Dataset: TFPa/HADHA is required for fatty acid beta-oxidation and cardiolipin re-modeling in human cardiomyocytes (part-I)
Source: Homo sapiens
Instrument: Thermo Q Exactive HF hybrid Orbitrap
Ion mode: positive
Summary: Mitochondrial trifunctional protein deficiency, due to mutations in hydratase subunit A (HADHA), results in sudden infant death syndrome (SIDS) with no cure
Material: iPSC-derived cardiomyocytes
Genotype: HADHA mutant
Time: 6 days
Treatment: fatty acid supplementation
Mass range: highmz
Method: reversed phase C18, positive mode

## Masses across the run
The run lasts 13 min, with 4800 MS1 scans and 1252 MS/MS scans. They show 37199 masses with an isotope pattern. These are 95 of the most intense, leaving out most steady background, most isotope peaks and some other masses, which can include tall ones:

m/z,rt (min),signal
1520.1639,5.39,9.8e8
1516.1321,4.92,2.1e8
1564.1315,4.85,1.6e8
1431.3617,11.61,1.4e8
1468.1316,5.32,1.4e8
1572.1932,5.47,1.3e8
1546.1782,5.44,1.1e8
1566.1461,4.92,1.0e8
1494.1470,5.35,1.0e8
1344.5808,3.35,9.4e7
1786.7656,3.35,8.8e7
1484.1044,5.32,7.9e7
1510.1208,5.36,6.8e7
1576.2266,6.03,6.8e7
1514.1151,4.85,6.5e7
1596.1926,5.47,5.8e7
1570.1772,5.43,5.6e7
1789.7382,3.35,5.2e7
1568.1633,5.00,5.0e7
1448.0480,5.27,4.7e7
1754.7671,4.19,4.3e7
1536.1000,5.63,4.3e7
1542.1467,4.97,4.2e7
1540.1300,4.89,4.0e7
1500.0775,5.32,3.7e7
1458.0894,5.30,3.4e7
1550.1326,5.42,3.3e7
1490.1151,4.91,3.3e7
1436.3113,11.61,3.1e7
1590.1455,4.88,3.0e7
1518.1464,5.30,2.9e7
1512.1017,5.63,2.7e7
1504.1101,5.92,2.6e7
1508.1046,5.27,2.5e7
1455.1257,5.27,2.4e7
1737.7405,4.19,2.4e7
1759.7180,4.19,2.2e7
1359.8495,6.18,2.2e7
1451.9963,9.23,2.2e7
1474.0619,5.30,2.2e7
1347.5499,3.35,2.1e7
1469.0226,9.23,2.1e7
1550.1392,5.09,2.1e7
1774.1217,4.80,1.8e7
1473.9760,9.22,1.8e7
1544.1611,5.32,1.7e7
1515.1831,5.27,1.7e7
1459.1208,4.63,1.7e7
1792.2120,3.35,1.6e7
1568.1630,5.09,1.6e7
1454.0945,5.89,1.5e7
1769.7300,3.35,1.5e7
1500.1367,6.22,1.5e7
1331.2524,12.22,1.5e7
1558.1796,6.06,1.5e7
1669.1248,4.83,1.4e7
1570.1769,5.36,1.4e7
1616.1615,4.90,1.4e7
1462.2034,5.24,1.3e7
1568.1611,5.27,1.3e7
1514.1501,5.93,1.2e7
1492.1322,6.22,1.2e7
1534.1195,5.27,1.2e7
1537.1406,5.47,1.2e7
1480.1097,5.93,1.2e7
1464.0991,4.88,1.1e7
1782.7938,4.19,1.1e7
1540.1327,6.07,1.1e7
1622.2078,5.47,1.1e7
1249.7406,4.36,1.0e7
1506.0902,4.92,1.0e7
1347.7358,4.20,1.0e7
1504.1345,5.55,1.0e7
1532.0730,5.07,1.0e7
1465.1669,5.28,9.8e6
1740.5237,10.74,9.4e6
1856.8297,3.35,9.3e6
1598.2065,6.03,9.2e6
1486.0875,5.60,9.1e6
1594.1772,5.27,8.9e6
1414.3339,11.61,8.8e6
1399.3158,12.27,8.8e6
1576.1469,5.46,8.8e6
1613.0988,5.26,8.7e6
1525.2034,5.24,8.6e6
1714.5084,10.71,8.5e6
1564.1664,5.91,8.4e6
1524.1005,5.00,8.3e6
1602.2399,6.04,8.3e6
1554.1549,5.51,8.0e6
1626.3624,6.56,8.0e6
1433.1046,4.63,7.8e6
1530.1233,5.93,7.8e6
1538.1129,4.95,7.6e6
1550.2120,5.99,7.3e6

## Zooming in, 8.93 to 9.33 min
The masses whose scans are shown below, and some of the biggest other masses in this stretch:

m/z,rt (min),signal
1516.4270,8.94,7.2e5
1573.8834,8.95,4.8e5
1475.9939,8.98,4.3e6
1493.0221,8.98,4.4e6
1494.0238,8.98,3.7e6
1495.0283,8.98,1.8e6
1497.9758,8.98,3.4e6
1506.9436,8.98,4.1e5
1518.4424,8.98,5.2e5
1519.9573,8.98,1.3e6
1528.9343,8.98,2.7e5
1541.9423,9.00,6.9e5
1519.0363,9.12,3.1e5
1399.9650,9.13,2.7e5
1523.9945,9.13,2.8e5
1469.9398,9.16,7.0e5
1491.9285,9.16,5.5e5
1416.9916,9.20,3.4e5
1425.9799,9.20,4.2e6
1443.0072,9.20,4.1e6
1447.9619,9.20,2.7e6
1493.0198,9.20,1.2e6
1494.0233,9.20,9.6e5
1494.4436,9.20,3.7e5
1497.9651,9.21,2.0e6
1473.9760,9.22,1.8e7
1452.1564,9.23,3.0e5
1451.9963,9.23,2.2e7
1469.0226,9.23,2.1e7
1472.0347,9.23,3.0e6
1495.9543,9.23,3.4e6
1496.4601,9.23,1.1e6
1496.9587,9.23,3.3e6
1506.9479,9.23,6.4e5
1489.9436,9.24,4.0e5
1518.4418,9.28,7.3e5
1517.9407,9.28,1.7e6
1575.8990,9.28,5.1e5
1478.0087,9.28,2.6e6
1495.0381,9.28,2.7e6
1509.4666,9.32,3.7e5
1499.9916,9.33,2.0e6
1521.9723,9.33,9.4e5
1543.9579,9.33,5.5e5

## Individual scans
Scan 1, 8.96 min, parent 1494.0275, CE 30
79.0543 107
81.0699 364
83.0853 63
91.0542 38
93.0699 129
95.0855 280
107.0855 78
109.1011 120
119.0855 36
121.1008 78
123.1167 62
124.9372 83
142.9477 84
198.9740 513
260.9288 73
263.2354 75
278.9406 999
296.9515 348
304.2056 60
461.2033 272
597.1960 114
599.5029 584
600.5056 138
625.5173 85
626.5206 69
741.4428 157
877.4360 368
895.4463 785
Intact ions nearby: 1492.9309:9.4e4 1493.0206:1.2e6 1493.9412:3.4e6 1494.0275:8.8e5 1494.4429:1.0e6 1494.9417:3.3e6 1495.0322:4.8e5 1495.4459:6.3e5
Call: Best ion formula, uncertain: C83H148NO17P2+. Class: Glycerophospholipids. What was isolated is the M+1 isotope of that ion. The spectrum may be mixed.

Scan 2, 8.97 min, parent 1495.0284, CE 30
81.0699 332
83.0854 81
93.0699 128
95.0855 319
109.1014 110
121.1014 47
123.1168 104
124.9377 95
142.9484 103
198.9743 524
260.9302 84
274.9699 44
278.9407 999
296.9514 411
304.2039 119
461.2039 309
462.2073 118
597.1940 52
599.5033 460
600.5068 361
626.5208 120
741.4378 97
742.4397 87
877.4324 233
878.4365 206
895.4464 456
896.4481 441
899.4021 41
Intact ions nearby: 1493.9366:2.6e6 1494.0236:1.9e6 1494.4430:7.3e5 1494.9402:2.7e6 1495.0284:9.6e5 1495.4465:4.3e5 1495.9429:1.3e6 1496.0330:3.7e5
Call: Best ion formula, uncertain: C83H148NO17P2+. Class: Glycerophospholipids. What was isolated is the M+2 isotope of that ion. The spectrum may be mixed.

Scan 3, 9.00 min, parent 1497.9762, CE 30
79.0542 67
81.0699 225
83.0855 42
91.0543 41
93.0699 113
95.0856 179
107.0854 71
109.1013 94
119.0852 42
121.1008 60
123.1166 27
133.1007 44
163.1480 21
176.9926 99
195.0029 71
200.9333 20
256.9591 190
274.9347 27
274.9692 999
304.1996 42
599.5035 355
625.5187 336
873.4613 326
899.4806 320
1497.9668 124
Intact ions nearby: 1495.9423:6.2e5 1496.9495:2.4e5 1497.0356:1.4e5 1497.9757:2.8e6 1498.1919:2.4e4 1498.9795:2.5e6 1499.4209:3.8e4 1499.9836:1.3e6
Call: Likely formula C83H144O17P2 ([M+Na]+, ion C83H144NaO17P2+). Class: Glycerophospholipids.
Peak assignments:
  m/z 79.0542 C6H7+
  m/z 81.0699 C6H9+
  m/z 83.0855 C6H11+
  m/z 91.0543 C7H7+
  m/z 93.0699 C7H9+
  m/z 95.0856 C7H11+
  m/z 107.0854 C8H11+
  m/z 109.1013 C8H13+
  m/z 119.0852 C9H11+
  m/z 121.1008 C9H13+
  m/z 133.1007 C10H13+
  m/z 176.9926 C3H7NaO5P+
  m/z 195.0029 C3H9NaO6P+
  m/z 256.9591 C3H8NaO8P2+
  m/z 274.9692 C3H10NaO9P2+
  m/z 1497.9668 C83H144NaO17P2+ (precursor)

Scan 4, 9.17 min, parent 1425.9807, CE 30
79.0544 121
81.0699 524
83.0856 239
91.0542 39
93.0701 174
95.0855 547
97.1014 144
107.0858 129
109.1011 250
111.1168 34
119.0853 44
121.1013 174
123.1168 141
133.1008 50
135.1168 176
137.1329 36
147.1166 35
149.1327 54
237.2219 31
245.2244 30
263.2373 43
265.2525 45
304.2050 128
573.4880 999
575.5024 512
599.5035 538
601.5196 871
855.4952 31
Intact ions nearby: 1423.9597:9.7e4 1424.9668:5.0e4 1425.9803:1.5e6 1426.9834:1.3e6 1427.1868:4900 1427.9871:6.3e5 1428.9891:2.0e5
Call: Composition C79H143O17P2+; not identified further. Much of the strong signal is not assigned to this ion.

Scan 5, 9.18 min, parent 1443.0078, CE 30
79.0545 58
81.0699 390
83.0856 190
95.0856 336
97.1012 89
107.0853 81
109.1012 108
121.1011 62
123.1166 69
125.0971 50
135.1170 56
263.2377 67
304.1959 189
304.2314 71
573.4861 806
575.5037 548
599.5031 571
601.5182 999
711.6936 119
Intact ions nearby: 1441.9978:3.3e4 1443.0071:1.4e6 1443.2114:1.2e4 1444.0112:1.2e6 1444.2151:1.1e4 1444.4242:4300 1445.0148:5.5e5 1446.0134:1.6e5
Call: Elutes with scan 4, and the two masses fit one molecule, C79H142O17P2, as [M+H]+ there and [M+NH4]+ here. The ion is then C79H146NO17P2+.

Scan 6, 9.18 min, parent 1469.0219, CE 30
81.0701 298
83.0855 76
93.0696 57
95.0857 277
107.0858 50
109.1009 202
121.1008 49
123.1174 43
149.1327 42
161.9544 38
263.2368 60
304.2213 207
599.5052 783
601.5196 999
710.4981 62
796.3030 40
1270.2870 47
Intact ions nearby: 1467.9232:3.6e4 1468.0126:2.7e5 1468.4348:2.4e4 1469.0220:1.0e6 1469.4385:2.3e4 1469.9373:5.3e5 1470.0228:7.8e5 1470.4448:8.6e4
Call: Composition C81H148NO17P2+; not identified further. Much of the strong signal is not assigned to this ion.

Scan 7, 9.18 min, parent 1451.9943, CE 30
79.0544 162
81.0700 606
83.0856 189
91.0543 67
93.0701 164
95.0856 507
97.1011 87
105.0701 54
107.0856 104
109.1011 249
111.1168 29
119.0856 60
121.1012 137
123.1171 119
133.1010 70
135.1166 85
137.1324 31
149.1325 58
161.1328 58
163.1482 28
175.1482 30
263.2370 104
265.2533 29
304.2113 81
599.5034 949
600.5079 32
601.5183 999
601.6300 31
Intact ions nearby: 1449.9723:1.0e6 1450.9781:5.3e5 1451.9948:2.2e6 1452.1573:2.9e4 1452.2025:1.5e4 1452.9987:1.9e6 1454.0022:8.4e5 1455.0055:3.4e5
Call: Appears at about the same time as scan 6, and together they fit one molecule, C81H144O17P2, as [M+NH4]+ there and [M+H]+ here. So this ion is probably C81H145O17P2+.
Peak assignments:
  m/z 79.0544 C6H7+
  m/z 81.0700 C6H9+
  m/z 83.0856 C6H11+
  m/z 91.0543 C7H7+
  m/z 93.0701 C7H9+
  m/z 95.0856 C7H11+
  m/z 97.1011 C7H13+
  m/z 105.0701 C8H9+
  m/z 107.0856 C8H11+
  m/z 109.1011 C8H13+
  m/z 119.0856 C9H11+
  m/z 121.1012 C9H13+
  m/z 123.1171 C9H15+
  m/z 133.1010 C10H13+
  m/z 135.1166 C10H15+
  m/z 149.1325 C11H17+
  m/z 161.1328 C12H17+
  m/z 263.2370 C18H31O+

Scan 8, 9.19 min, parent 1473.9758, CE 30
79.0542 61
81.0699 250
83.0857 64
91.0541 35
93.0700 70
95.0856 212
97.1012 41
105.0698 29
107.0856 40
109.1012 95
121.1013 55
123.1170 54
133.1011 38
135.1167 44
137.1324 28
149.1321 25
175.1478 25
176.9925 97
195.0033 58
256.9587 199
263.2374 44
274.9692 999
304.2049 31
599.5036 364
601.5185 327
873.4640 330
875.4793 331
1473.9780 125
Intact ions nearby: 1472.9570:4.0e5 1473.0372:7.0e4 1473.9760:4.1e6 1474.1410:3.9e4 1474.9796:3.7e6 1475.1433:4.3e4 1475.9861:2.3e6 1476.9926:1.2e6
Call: Comes out with scan 6, and the two masses fit one molecule, C81H144O17P2, as [M+NH4]+ there and [M+Na]+ here. Probably CL 72:7, C81H144O17P2, as [M+Na]+.
Peak assignments:
  m/z 79.0542 C6H7+
  m/z 81.0699 C6H9+
  m/z 83.0857 C6H11+
  m/z 93.0700 C7H9+
  m/z 95.0856 C7H11+
  m/z 97.1012 C7H13+
  m/z 107.0856 C8H11+
  m/z 109.1012 C8H13+
  m/z 121.1013 C9H13+
  m/z 123.1170 C9H15+
  m/z 135.1167 C10H15+
  m/z 176.9925 C3H7NaO5P+
  m/z 195.0033 C3H9NaO6P+
  m/z 256.9587 C3H8NaO8P2+
  m/z 263.2374 C18H31O+
  m/z 274.9692 C3H10NaO9P2+
  m/z 1473.9780 C81H144NaO17P2+ (precursor)

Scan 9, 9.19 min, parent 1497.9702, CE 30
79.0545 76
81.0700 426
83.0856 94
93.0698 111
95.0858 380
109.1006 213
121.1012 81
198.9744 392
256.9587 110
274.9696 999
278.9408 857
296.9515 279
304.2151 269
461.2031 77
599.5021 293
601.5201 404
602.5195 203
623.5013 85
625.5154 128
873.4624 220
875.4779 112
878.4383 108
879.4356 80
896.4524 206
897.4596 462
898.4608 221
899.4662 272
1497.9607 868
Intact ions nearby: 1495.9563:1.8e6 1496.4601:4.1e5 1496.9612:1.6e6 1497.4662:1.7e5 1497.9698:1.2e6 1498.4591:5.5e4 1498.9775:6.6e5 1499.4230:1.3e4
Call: By mass alone: 121.1012 C9H13+, 109.1006 C8H13+, 95.0858 C7H11+, 93.0698 C7H9+, 83.0856 C6H11+, 81.0700 C6H9+, 79.0545 C6H7+. No formula scored well. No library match.

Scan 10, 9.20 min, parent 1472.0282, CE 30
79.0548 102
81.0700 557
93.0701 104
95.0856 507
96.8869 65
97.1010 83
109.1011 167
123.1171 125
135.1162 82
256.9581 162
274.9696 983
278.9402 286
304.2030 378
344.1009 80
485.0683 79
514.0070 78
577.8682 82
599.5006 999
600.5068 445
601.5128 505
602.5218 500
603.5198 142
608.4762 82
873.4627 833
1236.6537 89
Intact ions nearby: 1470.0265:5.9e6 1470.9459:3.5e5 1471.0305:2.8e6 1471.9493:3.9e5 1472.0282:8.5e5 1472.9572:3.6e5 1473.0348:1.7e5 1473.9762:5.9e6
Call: By mass alone: 135.1162 C10H15+, 123.1171 C9H15+, 109.1011 C8H13+, 97.1010 C7H13+, 95.0856 C7H11+, 93.0701 C7H9+, 81.0700 C6H9+, 79.0548 C6H7+. No formula scored well. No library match.

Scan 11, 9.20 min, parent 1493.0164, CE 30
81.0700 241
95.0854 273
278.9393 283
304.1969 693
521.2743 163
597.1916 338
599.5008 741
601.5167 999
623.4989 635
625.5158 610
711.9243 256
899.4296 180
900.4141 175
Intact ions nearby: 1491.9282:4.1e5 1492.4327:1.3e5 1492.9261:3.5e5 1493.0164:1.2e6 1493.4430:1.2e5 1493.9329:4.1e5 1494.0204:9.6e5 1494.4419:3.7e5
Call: Best ion formula, uncertain: C83H148NO17P2+. This scan alone may not settle the call. Much of the strong signal is not assigned to this ion.

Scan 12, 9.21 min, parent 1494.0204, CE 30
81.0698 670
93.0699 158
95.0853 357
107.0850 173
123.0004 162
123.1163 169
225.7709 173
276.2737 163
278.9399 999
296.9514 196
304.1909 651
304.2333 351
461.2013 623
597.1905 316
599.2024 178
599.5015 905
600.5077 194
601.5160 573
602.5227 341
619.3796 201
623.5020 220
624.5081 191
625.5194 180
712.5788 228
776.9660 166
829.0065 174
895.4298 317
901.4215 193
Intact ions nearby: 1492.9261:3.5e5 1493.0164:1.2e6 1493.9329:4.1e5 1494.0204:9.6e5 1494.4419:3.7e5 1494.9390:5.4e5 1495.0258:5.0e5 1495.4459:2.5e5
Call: Best ion formula, uncertain: C83H148NO17P2+. What was isolated is the M+1 isotope of that ion.

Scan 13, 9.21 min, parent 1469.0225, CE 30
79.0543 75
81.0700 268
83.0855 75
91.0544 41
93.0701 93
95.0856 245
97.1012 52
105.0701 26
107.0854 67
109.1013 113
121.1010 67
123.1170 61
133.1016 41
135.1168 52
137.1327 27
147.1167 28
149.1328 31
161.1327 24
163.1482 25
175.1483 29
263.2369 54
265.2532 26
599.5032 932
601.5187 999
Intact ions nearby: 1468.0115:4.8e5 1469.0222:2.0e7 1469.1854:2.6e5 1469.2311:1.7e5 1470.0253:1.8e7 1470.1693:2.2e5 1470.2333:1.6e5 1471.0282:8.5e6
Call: Elutes with scan 8, and together they fit one molecule, C81H144O17P2, as [M+Na]+ there and [M+NH4]+ here. So this ion is probably C81H148NO17P2+.

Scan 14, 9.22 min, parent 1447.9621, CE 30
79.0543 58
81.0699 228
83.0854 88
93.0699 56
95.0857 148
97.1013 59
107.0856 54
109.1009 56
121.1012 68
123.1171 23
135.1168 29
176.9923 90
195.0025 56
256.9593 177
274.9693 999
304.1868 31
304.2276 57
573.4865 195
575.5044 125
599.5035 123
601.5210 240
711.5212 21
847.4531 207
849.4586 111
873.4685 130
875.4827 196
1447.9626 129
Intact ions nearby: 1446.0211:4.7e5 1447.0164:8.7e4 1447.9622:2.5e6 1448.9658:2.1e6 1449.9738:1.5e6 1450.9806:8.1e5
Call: Appears at about the same time as scan 4, and the two masses fit one molecule, C79H142O17P2, as [M+H]+ there and [M+Na]+ here. So this ion is probably C79H142NaO17P2+.
Peak assignments:
  m/z 79.0543 C6H7+
  m/z 81.0699 C6H9+
  m/z 83.0854 C6H11+
  m/z 93.0699 C7H9+
  m/z 95.0857 C7H11+
  m/z 97.1013 C7H13+
  m/z 107.0856 C8H11+
  m/z 109.1009 C8H13+
  m/z 121.1012 C9H13+
  m/z 176.9923 C3H7NaO5P+
  m/z 195.0025 C3H9NaO6P+
  m/z 256.9593 C3H8NaO8P2+
  m/z 274.9693 C3H10NaO9P2+
  m/z 1447.9626 C79H142NaO17P2+ (precursor)

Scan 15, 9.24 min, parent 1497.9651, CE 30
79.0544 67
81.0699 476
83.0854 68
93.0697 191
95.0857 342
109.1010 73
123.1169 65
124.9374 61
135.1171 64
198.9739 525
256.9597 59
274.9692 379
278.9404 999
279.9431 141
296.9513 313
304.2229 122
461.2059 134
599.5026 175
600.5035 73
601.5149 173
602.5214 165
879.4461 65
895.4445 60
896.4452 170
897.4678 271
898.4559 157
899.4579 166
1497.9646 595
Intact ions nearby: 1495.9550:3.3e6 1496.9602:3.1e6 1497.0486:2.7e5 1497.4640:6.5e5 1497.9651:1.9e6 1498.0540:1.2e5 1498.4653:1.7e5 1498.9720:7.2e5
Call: By mass alone: 135.1171 C10H15+, 123.1169 C9H15+, 109.1010 C8H13+, 95.0857 C7H11+, 93.0697 C7H9+, 83.0854 C6H11+, 81.0699 C6H9+, 79.0544 C6H7+. No formula scored well. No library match.

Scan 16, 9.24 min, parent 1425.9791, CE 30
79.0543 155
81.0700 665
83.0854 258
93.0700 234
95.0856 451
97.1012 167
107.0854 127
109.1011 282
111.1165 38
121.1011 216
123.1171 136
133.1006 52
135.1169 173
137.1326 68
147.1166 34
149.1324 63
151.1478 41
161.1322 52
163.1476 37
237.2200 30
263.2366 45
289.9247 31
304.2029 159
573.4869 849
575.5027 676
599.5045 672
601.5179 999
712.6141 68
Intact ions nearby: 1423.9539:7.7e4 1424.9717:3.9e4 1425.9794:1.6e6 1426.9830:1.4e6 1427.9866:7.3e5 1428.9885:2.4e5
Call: Composition C79H143O17P2+; not identified further. Much of the strong signal is not assigned to this ion.

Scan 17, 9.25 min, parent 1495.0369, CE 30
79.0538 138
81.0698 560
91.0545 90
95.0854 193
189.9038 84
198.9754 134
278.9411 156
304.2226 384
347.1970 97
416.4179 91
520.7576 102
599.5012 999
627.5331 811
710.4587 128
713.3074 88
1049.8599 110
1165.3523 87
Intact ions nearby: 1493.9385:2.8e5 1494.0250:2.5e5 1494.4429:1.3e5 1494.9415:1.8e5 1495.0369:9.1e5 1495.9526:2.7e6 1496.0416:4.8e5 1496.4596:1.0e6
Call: Best ion formula, uncertain: C83H150NO17P2+. Much of the strong signal is not assigned to this ion.

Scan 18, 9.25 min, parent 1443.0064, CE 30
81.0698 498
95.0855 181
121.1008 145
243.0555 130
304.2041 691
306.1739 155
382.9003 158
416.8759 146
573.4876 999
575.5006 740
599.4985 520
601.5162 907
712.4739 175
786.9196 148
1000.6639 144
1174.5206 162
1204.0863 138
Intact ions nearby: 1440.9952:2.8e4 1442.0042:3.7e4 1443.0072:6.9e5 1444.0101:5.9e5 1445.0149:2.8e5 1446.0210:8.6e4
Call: Appears at about the same time as scan 4, and together they fit one molecule, C79H142O17P2, as [M+H]+ there and [M+NH4]+ here. The ion is then C79H146NO17P2+.

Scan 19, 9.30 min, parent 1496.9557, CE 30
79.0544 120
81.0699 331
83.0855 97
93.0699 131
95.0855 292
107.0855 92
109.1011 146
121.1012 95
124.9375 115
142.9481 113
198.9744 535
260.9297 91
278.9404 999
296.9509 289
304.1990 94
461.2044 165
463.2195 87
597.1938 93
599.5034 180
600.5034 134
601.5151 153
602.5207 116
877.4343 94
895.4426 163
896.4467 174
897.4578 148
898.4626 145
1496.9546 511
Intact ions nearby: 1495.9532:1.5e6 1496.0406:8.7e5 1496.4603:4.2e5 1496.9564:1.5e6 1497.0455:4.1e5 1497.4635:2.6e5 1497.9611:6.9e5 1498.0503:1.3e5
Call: By mass alone: 121.1012 C9H13+, 109.1011 C8H13+, 107.0855 C8H11+, 95.0855 C7H11+, 93.0699 C7H9+, 83.0855 C6H11+, 81.0699 C6H9+, 79.0544 C6H7+. No formula scored well. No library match.

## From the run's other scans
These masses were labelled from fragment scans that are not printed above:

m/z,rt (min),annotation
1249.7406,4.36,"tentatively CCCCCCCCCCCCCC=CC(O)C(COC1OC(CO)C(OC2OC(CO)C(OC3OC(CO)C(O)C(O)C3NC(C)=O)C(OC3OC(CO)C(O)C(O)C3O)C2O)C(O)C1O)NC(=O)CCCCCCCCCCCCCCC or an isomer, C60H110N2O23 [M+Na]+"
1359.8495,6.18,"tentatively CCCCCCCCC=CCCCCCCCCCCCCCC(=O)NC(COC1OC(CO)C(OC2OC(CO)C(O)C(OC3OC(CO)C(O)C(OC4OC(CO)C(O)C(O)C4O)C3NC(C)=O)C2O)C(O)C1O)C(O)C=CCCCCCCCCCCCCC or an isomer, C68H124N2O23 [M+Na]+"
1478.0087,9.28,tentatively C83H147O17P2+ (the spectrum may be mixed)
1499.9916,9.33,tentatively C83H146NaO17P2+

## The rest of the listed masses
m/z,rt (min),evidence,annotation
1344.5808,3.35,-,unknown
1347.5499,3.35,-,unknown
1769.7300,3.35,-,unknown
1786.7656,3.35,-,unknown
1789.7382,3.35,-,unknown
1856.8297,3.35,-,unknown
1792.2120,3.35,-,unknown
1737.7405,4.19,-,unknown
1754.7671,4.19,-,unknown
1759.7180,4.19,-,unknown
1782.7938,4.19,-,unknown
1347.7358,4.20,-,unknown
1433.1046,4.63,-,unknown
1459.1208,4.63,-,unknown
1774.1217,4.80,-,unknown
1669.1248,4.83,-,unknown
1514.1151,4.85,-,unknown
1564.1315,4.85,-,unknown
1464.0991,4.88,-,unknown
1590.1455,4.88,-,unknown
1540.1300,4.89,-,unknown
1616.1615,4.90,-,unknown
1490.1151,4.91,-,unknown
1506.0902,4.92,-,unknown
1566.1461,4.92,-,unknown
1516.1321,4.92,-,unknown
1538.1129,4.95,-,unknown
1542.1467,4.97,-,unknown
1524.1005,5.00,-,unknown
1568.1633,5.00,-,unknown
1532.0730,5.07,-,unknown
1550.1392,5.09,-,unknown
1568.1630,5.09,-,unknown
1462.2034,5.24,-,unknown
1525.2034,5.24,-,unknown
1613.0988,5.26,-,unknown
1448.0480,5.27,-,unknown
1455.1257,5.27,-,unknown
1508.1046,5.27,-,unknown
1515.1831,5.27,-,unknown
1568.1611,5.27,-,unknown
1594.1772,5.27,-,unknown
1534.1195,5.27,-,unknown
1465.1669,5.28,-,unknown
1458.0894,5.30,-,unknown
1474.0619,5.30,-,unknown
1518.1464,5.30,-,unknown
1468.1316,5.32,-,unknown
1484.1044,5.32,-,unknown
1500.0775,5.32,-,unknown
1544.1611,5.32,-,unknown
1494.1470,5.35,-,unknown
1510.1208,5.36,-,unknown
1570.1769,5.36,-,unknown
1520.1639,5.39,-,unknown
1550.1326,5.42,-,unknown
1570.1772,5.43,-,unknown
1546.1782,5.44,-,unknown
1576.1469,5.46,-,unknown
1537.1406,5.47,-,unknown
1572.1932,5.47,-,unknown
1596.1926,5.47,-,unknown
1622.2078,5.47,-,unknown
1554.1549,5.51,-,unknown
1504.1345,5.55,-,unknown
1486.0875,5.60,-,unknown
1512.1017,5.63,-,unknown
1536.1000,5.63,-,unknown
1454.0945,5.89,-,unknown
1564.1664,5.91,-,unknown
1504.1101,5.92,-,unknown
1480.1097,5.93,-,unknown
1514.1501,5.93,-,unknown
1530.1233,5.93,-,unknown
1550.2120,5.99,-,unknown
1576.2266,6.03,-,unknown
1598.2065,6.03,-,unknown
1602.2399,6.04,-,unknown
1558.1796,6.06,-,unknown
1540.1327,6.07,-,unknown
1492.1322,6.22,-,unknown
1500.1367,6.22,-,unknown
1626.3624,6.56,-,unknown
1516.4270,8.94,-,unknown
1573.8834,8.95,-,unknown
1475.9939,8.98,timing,probably [M+H]+ of the molecule that gives 1497.9758 (C83H144O17P2)
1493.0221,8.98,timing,probably [M+NH4]+ of the molecule that gives 1497.9758 (C83H144O17P2)
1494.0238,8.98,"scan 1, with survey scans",probably an isotope peak of 1493.0221
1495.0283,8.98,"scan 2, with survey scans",probably an isotope peak of 1493.0221
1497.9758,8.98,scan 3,probably C83H144O17P2 [M+Na]+
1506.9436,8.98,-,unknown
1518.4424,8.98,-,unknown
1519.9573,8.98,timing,probably [M+2Na-H]+ of the molecule that gives 1497.9758 (C83H144O17P2)
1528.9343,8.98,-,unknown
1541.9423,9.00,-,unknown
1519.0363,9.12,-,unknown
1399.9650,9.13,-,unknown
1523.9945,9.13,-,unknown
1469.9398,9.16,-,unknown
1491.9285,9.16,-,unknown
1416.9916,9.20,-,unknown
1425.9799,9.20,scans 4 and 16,"probably C79H143O17P2+ (the spectrum may be mixed), which with 1447.9619 and 1443.0072 fits [M+H]+ of C79H142O17P2"
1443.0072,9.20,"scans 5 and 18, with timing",probably [M+NH4]+ of the molecule that gives 1425.9799 (C79H142O17P2)
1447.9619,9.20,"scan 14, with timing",probably [M+Na]+ of the molecule that gives 1425.9799 (C79H142O17P2)
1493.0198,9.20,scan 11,tentatively C83H148NO17P2+ (the spectrum may be mixed)
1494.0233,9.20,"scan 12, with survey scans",probably an isotope peak of 1493.0198
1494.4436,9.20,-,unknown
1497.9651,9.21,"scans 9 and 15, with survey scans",probably an isotope peak of 1495.9543
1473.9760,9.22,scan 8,"likely CL 72:7, C81H144O17P2 [M+Na]+"
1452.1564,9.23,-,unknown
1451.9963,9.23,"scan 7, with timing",probably [M+H]+ of the molecule that gives 1473.9760 (likely CL 72:7)
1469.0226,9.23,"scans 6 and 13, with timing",probably [M+NH4]+ of the molecule that gives 1473.9760 (likely CL 72:7)
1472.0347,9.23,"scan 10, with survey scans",probably an isotope peak of 1469.0226
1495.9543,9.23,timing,probably [M+2Na-H]+ of the molecule that gives 1473.9760 (likely CL 72:7)
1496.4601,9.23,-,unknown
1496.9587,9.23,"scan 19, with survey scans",probably an isotope peak of 1495.9543
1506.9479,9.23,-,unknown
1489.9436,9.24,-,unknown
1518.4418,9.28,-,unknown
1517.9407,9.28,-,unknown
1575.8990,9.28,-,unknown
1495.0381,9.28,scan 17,tentatively C83H150NO17P2+ (the spectrum may be mixed)
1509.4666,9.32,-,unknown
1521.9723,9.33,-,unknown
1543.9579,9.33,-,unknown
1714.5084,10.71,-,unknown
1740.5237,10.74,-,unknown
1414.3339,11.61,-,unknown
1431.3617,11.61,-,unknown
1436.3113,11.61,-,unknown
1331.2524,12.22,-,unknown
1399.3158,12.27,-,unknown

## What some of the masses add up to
- At 8.98 min, 4 masses probably come from one molecule, C83H144O17P2: 1497.9758 [M+Na]+, 1475.9939 [M+H]+, 1493.0221 [M+NH4]+ and 1519.9573 [M+2Na-H]+.
- At 9.20 min, 3 masses probably come from one molecule, C79H142O17P2: 1425.9799 [M+H]+, 1447.9619 [M+Na]+ and 1443.0072 [M+NH4]+.
- At 9.22 min, 4 masses probably come from one molecule, likely CL 72:7 (C81H144O17P2): 1473.9760 [M+Na]+, 1451.9963 [M+H]+, 1469.0226 [M+NH4]+ and 1495.9543 [M+2Na-H]+.